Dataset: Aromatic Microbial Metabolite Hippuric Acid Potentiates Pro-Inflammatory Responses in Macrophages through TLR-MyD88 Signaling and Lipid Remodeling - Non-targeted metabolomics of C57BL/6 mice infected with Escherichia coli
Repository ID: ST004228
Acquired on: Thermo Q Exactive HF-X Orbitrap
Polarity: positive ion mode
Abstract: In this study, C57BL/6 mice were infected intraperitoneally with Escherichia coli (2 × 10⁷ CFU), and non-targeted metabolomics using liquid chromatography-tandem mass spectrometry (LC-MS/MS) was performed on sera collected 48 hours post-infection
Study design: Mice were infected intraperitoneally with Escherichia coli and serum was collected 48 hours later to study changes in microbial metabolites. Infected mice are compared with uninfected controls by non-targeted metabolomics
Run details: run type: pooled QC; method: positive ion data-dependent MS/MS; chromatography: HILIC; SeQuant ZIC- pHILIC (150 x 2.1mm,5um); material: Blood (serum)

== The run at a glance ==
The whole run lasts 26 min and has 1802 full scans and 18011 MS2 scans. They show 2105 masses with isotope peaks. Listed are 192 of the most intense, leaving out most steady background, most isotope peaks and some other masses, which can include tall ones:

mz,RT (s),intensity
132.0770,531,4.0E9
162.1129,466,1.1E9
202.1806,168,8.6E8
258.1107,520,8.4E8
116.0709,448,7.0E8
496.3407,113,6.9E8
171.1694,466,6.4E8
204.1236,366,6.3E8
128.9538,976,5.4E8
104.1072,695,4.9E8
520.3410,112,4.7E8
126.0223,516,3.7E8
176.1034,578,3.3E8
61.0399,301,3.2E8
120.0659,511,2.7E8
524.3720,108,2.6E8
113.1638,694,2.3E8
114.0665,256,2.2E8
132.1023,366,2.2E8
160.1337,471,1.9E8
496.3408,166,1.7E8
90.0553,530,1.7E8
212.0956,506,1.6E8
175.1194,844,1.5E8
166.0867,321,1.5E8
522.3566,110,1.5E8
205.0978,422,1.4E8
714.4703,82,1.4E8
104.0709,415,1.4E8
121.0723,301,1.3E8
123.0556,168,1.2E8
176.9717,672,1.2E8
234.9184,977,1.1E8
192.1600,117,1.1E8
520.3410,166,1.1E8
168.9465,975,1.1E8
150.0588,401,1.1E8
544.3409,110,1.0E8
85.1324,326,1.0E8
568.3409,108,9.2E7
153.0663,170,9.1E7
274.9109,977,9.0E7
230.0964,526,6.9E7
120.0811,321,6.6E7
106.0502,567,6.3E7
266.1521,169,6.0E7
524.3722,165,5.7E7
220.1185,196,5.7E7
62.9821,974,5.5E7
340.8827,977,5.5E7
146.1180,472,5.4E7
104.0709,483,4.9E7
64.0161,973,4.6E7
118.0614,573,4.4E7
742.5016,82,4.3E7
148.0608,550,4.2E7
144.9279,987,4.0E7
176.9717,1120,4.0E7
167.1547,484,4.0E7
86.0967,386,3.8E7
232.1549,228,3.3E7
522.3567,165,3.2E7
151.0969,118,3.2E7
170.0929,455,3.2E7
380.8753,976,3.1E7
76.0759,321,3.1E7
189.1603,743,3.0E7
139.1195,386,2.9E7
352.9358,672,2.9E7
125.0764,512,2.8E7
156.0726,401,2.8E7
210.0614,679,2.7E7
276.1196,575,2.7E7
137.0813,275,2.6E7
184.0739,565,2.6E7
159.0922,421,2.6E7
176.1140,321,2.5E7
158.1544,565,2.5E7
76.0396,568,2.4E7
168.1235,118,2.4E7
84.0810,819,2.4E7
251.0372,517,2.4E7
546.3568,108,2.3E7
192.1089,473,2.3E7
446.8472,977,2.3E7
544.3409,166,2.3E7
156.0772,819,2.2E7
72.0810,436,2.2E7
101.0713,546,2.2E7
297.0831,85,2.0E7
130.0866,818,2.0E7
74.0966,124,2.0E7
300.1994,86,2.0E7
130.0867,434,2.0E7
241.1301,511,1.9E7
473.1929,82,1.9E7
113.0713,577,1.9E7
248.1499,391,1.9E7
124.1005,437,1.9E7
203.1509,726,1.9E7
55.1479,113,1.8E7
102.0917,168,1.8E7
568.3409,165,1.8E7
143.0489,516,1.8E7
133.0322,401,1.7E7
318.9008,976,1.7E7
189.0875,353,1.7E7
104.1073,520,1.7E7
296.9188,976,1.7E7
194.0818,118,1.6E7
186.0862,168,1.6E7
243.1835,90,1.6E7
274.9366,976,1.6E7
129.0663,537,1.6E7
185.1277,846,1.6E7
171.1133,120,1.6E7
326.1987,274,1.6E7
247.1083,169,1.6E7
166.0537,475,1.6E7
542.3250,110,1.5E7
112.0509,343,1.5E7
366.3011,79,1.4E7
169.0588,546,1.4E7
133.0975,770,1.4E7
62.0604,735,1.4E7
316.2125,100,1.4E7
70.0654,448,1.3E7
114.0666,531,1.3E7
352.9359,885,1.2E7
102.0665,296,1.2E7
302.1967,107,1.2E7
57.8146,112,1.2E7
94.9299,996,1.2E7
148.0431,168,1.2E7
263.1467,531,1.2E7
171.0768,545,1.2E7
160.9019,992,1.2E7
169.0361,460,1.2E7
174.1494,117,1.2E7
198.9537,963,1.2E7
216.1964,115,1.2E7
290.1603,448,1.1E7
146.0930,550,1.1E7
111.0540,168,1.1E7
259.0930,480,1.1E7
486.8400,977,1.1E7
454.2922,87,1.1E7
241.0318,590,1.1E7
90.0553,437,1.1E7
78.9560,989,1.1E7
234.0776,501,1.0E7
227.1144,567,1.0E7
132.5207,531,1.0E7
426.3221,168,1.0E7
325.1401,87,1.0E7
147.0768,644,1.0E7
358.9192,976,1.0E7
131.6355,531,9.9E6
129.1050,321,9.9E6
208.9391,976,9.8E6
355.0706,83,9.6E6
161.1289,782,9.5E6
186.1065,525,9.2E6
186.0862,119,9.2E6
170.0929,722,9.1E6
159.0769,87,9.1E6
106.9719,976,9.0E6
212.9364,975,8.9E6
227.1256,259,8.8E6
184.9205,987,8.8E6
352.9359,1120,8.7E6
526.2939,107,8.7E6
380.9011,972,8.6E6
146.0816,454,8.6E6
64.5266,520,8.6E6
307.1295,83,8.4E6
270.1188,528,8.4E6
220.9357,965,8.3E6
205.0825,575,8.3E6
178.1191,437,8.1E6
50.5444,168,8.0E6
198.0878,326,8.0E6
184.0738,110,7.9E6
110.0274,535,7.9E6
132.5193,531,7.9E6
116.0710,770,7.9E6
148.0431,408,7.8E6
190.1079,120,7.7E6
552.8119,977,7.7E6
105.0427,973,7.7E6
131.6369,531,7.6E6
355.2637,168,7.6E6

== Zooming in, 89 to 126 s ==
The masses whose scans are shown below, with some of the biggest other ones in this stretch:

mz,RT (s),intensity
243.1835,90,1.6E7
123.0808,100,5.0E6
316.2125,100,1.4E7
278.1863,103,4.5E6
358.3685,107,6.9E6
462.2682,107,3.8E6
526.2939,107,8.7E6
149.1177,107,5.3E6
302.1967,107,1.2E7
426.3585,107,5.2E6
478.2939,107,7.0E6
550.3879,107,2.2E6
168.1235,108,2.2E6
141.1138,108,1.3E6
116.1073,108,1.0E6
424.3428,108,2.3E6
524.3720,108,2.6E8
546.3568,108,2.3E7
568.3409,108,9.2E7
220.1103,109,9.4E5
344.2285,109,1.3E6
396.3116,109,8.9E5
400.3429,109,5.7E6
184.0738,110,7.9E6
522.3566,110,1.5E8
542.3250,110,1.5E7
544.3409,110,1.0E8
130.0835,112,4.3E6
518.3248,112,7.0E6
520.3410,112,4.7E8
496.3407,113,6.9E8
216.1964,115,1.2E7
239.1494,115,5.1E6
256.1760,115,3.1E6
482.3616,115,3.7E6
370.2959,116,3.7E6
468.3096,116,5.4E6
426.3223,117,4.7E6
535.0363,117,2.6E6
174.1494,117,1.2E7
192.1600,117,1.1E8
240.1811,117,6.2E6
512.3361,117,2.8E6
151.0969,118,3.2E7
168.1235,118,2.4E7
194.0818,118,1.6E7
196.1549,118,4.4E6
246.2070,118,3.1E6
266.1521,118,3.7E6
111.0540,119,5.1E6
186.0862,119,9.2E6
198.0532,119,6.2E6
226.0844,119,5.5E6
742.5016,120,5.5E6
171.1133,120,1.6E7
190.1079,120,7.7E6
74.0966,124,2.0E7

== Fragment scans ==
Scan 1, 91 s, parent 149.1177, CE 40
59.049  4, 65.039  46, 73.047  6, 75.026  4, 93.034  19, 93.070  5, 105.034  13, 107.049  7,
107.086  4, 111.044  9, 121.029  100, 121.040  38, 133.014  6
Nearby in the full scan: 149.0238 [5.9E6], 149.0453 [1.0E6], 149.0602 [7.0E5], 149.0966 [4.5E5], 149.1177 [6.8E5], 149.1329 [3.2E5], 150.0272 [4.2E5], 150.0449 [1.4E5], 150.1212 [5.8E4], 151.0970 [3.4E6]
Ion formula probably C7H17O3+. The spectrum may be mixed.

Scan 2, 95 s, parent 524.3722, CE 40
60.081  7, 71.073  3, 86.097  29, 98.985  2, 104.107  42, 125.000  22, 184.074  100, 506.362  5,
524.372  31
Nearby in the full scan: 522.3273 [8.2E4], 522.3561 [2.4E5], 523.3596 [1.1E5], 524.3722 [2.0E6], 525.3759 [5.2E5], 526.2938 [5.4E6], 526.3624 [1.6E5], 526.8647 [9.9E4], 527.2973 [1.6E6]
Lipid: LPC 18:0 (C26H54NO7P, [M+H]+). The spectrum gives chain length, not branching or attachment site.
Assigned peaks: 60.081: C3H10N+ | 86.097: C5H12N+ | 104.107: C5H14NO+ | 125.000: C2H6O4P+ | 184.074: C5H15NO4P+ | 506.362: C26H53NO6P+ loss of H2O | 524.372: precursor

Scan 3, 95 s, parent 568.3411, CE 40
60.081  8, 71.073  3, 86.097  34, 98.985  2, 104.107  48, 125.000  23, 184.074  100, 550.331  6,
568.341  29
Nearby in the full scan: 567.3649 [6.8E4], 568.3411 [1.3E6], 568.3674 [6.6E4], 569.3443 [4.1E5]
lysophosphatidylcholine; LPC 22:6; C30H50NO7P; [M+H]+.
Assigned peaks: 60.081: C3H10N+ | 86.097: C5H12N+ | 104.107: C5H14NO+ | 125.000: C2H6O4P+ | 184.074: C5H15NO4P+ | 550.331: C30H49NO6P+ loss of H2O | 568.341: precursor

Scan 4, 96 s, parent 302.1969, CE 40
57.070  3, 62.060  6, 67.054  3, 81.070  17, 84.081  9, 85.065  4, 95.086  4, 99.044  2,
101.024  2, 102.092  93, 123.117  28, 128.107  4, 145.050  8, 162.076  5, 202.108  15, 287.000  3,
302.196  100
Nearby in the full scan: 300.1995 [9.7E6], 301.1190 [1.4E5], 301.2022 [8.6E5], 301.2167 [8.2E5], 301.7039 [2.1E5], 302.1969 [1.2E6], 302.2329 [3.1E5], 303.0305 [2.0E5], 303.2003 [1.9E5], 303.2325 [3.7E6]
The ion is C15H28NO5+. Estimated probability 1.00.
Assigned peaks: 62.060: C2H8NO+ | 81.070: C6H9+ | 84.081: C5H10N+ | 85.065: C5H9O+ | 102.092: C5H12NO+ | 123.117: C9H15+ | 128.107: C7H14NO+ | 145.050: C6H9O4+ | 162.076: C6H12NO4+ | 202.108: C9H16NO4+ | 302.196: precursor

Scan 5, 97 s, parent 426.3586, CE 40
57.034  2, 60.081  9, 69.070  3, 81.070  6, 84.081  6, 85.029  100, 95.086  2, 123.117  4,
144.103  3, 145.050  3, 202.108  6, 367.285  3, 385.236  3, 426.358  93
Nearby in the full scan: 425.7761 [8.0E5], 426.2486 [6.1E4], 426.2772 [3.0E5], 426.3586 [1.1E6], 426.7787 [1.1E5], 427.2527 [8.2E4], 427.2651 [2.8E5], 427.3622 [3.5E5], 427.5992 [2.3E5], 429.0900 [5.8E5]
The ion is C25H48NO4+. Estimated probability 1.00.
Assigned peaks: 60.081: C3H10N+ | 81.070: C6H9+ | 84.081: C5H10N+ | 85.029: C4H5O2+ | 202.108: C9H16NO4+ | 426.358: precursor

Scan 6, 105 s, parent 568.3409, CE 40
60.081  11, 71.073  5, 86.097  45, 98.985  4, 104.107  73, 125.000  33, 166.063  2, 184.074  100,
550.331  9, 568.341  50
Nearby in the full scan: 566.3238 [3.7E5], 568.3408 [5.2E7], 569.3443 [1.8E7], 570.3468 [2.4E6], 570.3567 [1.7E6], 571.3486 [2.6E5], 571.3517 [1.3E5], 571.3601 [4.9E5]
The ion is C28H52NNaO7P+. Another ion of the same compound would help confirm this. Estimated probability 0.95.
Assigned peaks: 60.081: C3H10N+ | 86.097: C5H12N+ | 104.107: C5H14NO+ | 568.341: precursor

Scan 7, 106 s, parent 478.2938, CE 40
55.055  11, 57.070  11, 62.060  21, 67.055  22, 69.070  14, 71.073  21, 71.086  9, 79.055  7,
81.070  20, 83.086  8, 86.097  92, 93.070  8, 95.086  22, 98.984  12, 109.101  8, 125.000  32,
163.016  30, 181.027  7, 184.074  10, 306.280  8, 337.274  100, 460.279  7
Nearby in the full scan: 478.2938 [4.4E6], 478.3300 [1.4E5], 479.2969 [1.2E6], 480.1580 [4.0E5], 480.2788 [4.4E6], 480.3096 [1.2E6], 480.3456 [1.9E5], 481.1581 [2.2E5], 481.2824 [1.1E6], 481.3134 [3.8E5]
Ion formula probably C23H45NO7P+. Estimated probability 0.77. Likely class: Glycerophospholipids.
Assigned peaks: 55.055: C4H7+ | 57.070: C4H9+ | 62.060: C2H8NO+ | 67.055: C5H7+ | 69.070: C5H9+ | 71.086: C5H11+ | 79.055: C6H7+ | 81.070: C6H9+ | 83.086: C6H11+ | 86.097: C5H12N+ | 93.070: C7H9+ | 95.086: C7H11+ | 98.984: H4O4P+ | 109.101: C8H13+ | 125.000: C2H6O4P+ | 163.016: C5H8O4P+ | 181.027: C5H10O5P+ | 184.074: C5H15NO4P+ | 306.280: C20H36NO+ | 337.274: C21H37O3+

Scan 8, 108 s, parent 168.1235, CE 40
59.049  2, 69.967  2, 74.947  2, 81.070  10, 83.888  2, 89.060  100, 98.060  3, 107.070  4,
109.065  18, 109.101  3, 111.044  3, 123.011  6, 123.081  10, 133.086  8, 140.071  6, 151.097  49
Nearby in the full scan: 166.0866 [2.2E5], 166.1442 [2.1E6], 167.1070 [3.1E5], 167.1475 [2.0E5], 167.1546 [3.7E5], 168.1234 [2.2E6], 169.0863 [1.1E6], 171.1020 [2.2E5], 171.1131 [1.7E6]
[M+NH4]+ of C6H14O4, probably Triethylene glycol, OCCOCCOCCO. Estimated probability 0.78.
Chance of each structure for C6H14O4 [M+NH4]+: Triethylene glycol, OCCOCCOCCO: 78% | not listed: 22%
Assigned peaks: 89.060: C4H9O2+ | 133.086: C6H13O3+ loss of H2O + NH3 | 151.097: C6H15O4+ loss of NH3

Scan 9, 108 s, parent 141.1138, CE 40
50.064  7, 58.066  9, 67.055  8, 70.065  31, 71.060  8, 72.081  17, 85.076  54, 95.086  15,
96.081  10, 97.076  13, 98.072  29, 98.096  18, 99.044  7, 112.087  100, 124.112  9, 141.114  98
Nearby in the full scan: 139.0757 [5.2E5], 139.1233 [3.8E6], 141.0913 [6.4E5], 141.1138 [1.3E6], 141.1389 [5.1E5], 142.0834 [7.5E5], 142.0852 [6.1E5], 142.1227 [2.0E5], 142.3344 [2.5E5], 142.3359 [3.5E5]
C6H13N4+; most likely C6H12N4 as [M+H]+. No structure assigned. Estimated probability 0.97.
Assigned peaks: 58.066: C3H8N+ loss of C3H5N3 | 70.065: C4H8N+ loss of C2H5N3 | 71.060: C3H7N2+ loss of C3H6N2 | 72.081: C4H10N+ loss of C2H3N3 | 85.076: C4H9N2+ loss of C2H4N2 | 97.076: C5H9N2+ loss of CH4N2 | 98.072: C4H8N3+ loss of C2H5N | 112.087: C5H10N3+ loss of CH3N | 141.114: precursor

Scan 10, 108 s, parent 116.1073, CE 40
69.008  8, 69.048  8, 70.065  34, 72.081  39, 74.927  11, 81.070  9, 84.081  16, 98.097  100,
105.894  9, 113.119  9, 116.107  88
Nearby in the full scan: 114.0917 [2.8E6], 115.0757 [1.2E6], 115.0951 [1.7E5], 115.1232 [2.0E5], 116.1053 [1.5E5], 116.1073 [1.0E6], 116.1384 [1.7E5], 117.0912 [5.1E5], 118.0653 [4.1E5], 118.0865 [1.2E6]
The ion is C6H14NO+. Possibly formed in the source. Estimated probability 1.00.
Assigned peaks: 70.065: C4H8N+ loss of C2H6O | 72.081: C4H10N+ loss of C2H4O | 81.070: C6H9+ loss of H2O + NH3 | 84.081: C5H10N+ loss of CH4O | 98.097: C6H12N+ loss of H2O | 116.107: precursor

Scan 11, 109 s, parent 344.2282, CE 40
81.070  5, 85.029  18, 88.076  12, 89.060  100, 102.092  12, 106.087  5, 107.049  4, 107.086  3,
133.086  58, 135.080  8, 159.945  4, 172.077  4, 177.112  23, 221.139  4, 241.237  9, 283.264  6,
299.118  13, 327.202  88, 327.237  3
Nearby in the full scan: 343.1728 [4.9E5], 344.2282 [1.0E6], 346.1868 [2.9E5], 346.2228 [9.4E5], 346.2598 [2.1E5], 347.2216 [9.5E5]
[M+NH4]+ of C14H30O8: heptaethylene glycol, OCCOCCOCCOCCOCCOCCOCCO, or an isomer much like it. Estimated probability 0.93.
Chance of each structure for C14H30O8 [M+NH4]+: heptaethylene glycol, OCCOCCOCCOCCOCCOCCOCCO: 46% | not listed: 54%
Assigned peaks: 81.070: C6H9+ | 85.029: C4H5O2+ | 89.060: C4H9O2+ | 133.086: C6H13O3+ | 135.080: C9H11O+ | 177.112: C8H17O4+ | 327.202: C14H31O8+ loss of NH3

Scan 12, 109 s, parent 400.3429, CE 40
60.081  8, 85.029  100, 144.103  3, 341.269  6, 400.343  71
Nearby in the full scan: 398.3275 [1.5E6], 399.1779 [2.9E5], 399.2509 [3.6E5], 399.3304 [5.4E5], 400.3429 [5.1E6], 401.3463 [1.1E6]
The ion is C23H46NO4+. Estimated probability 1.00. Likely class: Fatty Acyls.
Assigned peaks: 60.081: C3H10N+ | 85.029: C4H5O2+ | 341.269: C20H37O4+ loss of C3H9N | 400.343: precursor

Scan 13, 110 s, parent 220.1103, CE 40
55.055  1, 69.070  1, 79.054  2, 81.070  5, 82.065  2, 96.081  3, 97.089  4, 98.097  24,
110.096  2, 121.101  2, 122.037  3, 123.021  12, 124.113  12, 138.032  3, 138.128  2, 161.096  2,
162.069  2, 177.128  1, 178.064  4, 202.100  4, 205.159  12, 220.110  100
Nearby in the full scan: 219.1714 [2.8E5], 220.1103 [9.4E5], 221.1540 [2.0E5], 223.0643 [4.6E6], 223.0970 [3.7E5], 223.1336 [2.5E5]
Neutral losses: H2O to 202.100, C3H6 to 178.064. Fragments with one fitting formula: 138.128 C9H16N+, 124.113 C8H14N+, 110.096 C7H12N+, 98.097 C6H12N+, 96.081 C6H10N+, 82.065 C5H8N+, 81.070 C6H9+, 79.054 C6H7+, 69.070 C5H9+.

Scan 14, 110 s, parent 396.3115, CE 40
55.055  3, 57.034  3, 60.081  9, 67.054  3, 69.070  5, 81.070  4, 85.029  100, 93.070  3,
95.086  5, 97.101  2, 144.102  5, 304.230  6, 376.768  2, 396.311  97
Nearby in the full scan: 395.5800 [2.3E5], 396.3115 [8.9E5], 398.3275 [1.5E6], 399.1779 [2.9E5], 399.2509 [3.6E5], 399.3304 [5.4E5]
The ion is C23H42NO4+. Estimated probability 1.00.
Assigned peaks: 60.081: C3H10N+ | 69.070: C5H9+ | 81.070: C6H9+ | 85.029: C4H5O2+ | 95.086: C7H11+ | 144.102: C7H14NO2+ | 396.311: precursor

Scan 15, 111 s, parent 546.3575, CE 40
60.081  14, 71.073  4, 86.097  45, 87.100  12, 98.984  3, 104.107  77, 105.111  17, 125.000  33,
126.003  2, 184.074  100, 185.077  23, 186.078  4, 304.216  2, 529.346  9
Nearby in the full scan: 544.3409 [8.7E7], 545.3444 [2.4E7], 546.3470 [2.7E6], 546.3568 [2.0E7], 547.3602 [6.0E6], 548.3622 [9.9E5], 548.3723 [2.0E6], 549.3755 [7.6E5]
Level 3: LPC 20:3 | C28H52NO7P | [M+H]+.
Assigned peaks: 60.081: C3H10N+ | 86.097: C5H12N+ | 104.107: C5H14NO+ | 125.000: C2H6O4P+ | 184.074: C5H15NO4P+

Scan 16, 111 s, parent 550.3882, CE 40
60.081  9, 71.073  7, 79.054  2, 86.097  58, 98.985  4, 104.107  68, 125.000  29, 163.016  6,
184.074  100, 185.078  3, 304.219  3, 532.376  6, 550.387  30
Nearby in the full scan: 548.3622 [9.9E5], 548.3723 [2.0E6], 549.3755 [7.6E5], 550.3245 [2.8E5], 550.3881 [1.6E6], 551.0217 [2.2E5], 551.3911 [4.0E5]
lysophosphatidylcholine; LPC 20:1; C28H56NO7P; [M+H]+. Double-bond position and branching are not determined.
Assigned peaks: 60.081: C3H10N+ | 86.097: C5H12N+ | 104.107: C5H14NO+ | 125.000: C2H6O4P+ | 163.016: C5H8O4P+ | 184.074: C5H15NO4P+ | 532.376: C28H55NO6P+ loss of H2O | 550.387: precursor

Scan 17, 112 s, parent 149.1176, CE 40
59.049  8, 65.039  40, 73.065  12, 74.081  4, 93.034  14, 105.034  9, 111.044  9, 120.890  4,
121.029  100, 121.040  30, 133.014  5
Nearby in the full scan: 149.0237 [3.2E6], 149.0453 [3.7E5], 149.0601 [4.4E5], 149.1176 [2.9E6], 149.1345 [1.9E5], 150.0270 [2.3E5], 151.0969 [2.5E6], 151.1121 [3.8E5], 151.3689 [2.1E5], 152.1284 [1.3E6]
Ion formula probably C7H17O3+. The spectrum may be mixed.

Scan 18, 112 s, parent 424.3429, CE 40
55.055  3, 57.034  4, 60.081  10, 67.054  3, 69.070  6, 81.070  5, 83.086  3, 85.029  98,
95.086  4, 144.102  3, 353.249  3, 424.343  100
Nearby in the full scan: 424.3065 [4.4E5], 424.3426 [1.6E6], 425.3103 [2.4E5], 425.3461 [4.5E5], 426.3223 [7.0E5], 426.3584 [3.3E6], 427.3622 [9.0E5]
The ion is C25H46NO4+. Estimated probability 1.00. Likely class: Fatty Acyls.
Assigned peaks: 60.081: C3H10N+ | 69.070: C5H9+ | 81.070: C6H9+ | 85.029: C4H5O2+ | 95.086: C7H11+ | 424.343: precursor

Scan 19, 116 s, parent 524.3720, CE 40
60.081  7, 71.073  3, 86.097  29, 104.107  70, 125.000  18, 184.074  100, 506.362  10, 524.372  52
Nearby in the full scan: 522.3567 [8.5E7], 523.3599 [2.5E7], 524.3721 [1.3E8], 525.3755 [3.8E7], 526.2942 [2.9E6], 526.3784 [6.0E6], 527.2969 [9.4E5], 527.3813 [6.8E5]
Fragments are those of a lysophosphatidylcholine. Mass fits LPC 18:0, C26H54NO7P, as [M+H]+.
Assigned peaks: 60.081: C3H10N+ | 86.097: C5H12N+ | 104.107: C5H14NO+ | 125.000: C2H6O4P+ | 184.074: C5H15NO4P+ | 506.362: C26H53NO6P+ loss of H2O | 524.372: precursor

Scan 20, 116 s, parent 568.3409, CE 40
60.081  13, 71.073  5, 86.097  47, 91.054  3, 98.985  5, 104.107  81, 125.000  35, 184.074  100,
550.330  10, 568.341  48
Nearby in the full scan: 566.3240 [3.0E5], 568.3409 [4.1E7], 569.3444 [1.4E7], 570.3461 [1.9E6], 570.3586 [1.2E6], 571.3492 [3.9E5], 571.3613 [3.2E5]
Appears at about the same time as scan 15, and the two masses fit one molecule, C28H52NO7P, as [M+H]+ there and [M+Na]+ here. The ion is then C28H52NNaO7P+.
Assigned peaks: 60.081: C3H10N+ | 86.097: C5H12N+ | 104.107: C5H14NO+ | 568.341: precursor

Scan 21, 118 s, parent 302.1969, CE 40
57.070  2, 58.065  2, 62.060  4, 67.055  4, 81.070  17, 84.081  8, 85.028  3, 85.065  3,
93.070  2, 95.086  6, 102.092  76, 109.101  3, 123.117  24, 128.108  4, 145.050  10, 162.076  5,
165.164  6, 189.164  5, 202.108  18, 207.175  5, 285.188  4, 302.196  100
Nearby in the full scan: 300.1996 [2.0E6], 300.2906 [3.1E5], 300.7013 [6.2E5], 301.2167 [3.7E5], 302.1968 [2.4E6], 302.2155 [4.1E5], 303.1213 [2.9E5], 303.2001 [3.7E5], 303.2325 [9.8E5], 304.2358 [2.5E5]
C15H28NO5+; most likely C15H27NO5 as [M+H]+. No structure assigned. Estimated probability 0.96.
Assigned peaks: 62.060: C2H8NO+ | 67.055: C5H7+ | 81.070: C6H9+ | 84.081: C5H10N+ | 85.065: C5H9O+ | 95.086: C7H11+ | 102.092: C5H12NO+ | 123.117: C9H15+ | 128.108: C7H14NO+ | 145.050: C6H9O4+ | 162.076: C6H12NO4+ | 165.164: C12H21+ | 189.164: C14H21+ | 202.108: C9H16NO4+ | 207.175: C14H23O+ loss of CH5NO4 | 302.196: precursor

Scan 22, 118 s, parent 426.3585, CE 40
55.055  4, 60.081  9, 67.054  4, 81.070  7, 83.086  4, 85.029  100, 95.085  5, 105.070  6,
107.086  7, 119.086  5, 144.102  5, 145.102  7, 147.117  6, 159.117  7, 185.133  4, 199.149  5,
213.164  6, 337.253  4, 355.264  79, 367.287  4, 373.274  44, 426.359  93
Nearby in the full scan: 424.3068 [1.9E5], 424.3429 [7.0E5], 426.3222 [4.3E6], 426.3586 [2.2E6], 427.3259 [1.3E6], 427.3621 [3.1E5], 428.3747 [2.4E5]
The ion is C25H48NO4+. The spectrum may be mixed.

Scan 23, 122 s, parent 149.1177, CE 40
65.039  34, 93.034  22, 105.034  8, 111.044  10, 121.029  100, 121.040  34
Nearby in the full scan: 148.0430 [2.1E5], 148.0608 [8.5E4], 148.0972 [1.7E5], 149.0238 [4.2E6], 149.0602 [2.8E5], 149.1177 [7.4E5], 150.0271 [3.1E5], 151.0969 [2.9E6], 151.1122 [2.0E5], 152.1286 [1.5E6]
Ion formula probably C7H17O3+. The spectrum may be mixed.

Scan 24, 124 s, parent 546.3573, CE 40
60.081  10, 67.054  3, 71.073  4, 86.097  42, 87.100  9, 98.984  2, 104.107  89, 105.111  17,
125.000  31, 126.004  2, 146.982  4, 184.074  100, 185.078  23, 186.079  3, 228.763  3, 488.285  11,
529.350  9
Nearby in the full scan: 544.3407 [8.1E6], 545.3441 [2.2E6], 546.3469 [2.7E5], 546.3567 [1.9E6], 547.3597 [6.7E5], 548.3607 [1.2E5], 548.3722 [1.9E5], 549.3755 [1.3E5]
Tentatively the lipid LPC 20:3 (C28H52NO7P, [M+H]+). Estimated probability 0.69.
Assigned peaks: 60.081: C3H10N+ | 86.097: C5H12N+ | 104.107: C5H14NO+ | 125.000: C2H6O4P+ | 184.074: C5H15NO4P+

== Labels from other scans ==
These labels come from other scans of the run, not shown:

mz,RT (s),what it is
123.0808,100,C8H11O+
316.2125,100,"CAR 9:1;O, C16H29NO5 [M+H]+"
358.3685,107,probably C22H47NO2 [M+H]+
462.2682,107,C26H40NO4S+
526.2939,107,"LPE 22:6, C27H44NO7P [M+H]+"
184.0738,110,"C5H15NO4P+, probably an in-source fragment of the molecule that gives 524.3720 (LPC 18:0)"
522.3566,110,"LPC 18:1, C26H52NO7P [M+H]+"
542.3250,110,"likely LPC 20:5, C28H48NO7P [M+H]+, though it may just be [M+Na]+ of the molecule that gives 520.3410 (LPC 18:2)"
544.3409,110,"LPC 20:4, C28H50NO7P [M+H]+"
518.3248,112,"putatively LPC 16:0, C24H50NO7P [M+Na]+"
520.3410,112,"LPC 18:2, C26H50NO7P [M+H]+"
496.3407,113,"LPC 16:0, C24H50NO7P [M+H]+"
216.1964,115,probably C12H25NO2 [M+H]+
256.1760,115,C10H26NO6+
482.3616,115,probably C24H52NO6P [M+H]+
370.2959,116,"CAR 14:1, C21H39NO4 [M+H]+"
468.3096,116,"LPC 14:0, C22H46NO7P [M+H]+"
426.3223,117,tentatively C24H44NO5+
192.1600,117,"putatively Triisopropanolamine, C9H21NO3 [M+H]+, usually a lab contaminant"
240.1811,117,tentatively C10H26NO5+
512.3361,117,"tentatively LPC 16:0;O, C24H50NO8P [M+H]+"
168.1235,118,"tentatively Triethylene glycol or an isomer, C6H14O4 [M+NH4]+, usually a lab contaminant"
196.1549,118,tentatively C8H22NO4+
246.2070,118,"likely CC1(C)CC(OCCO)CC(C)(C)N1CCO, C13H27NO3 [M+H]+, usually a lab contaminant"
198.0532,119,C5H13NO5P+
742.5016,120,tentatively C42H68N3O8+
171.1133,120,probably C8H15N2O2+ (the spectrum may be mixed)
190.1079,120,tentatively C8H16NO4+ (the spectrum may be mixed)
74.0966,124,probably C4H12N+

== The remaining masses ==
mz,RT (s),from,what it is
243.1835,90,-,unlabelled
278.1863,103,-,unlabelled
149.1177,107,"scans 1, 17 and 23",tentatively C7H17O3+ (the spectrum may be mixed)
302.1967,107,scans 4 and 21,probably C15H27NO5 [M+H]+
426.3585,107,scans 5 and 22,C25H48NO4+
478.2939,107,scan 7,tentatively C23H45NO7P+
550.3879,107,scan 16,"LPC 20:1, C28H56NO7P [M+H]+"
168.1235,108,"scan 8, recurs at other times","likely Triethylene glycol, C6H14O4 [M+NH4]+, usually a lab contaminant (perhaps background, or a peak's tail)"
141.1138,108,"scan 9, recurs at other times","probably C6H12N4 [M+H]+ (perhaps background, or a peak's tail)"
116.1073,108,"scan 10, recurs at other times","C6H14NO+ (perhaps background, or a peak's tail)"
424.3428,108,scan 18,C25H46NO4+
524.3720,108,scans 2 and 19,"LPC 18:0, C26H54NO7P [M+H]+"
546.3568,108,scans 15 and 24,"LPC 20:3, C28H52NO7P [M+H]+"
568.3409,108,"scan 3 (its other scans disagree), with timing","LPC 22:6, C30H50NO7P [M+H]+, though it may just be [M+Na]+ of the molecule that gives 546.3568 (LPC 20:3)"
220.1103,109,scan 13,unlabelled
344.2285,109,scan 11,"heptaethylene glycol or an isomer, C14H30O8 [M+NH4]+, usually a lab contaminant"
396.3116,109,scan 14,C23H42NO4+
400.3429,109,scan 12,C23H46NO4+
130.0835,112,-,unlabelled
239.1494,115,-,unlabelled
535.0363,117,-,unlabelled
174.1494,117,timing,"probably [M+H-H2O]+ of the molecule that gives 192.1600 (putatively Triisopropanolamine), usually a lab contaminant"
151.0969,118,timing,"probably [M+H]+ of the molecule that gives 168.1235 (tentatively Triethylene glycol or an isomer), usually a lab contaminant"
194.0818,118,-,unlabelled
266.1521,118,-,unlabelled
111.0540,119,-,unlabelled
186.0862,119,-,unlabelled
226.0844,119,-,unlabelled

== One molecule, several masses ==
- At 108 s, 2 masses probably come from one molecule, LPC 18:0 (C26H54NO7P): 524.3720 [M+H]+ and 184.0738 fragment.
- At 117 s, 2 masses probably come from one molecule, putatively Triisopropanolamine (C9H21NO3), usually a lab contaminant: 192.1600 [M+H]+ and 174.1494 [M+H-H2O]+.
- At 118 s, 2 masses probably come from one molecule, tentatively Triethylene glycol or an isomer (C6H14O4), usually a lab contaminant: 168.1235 [M+NH4]+ and 151.0969 [M+H]+.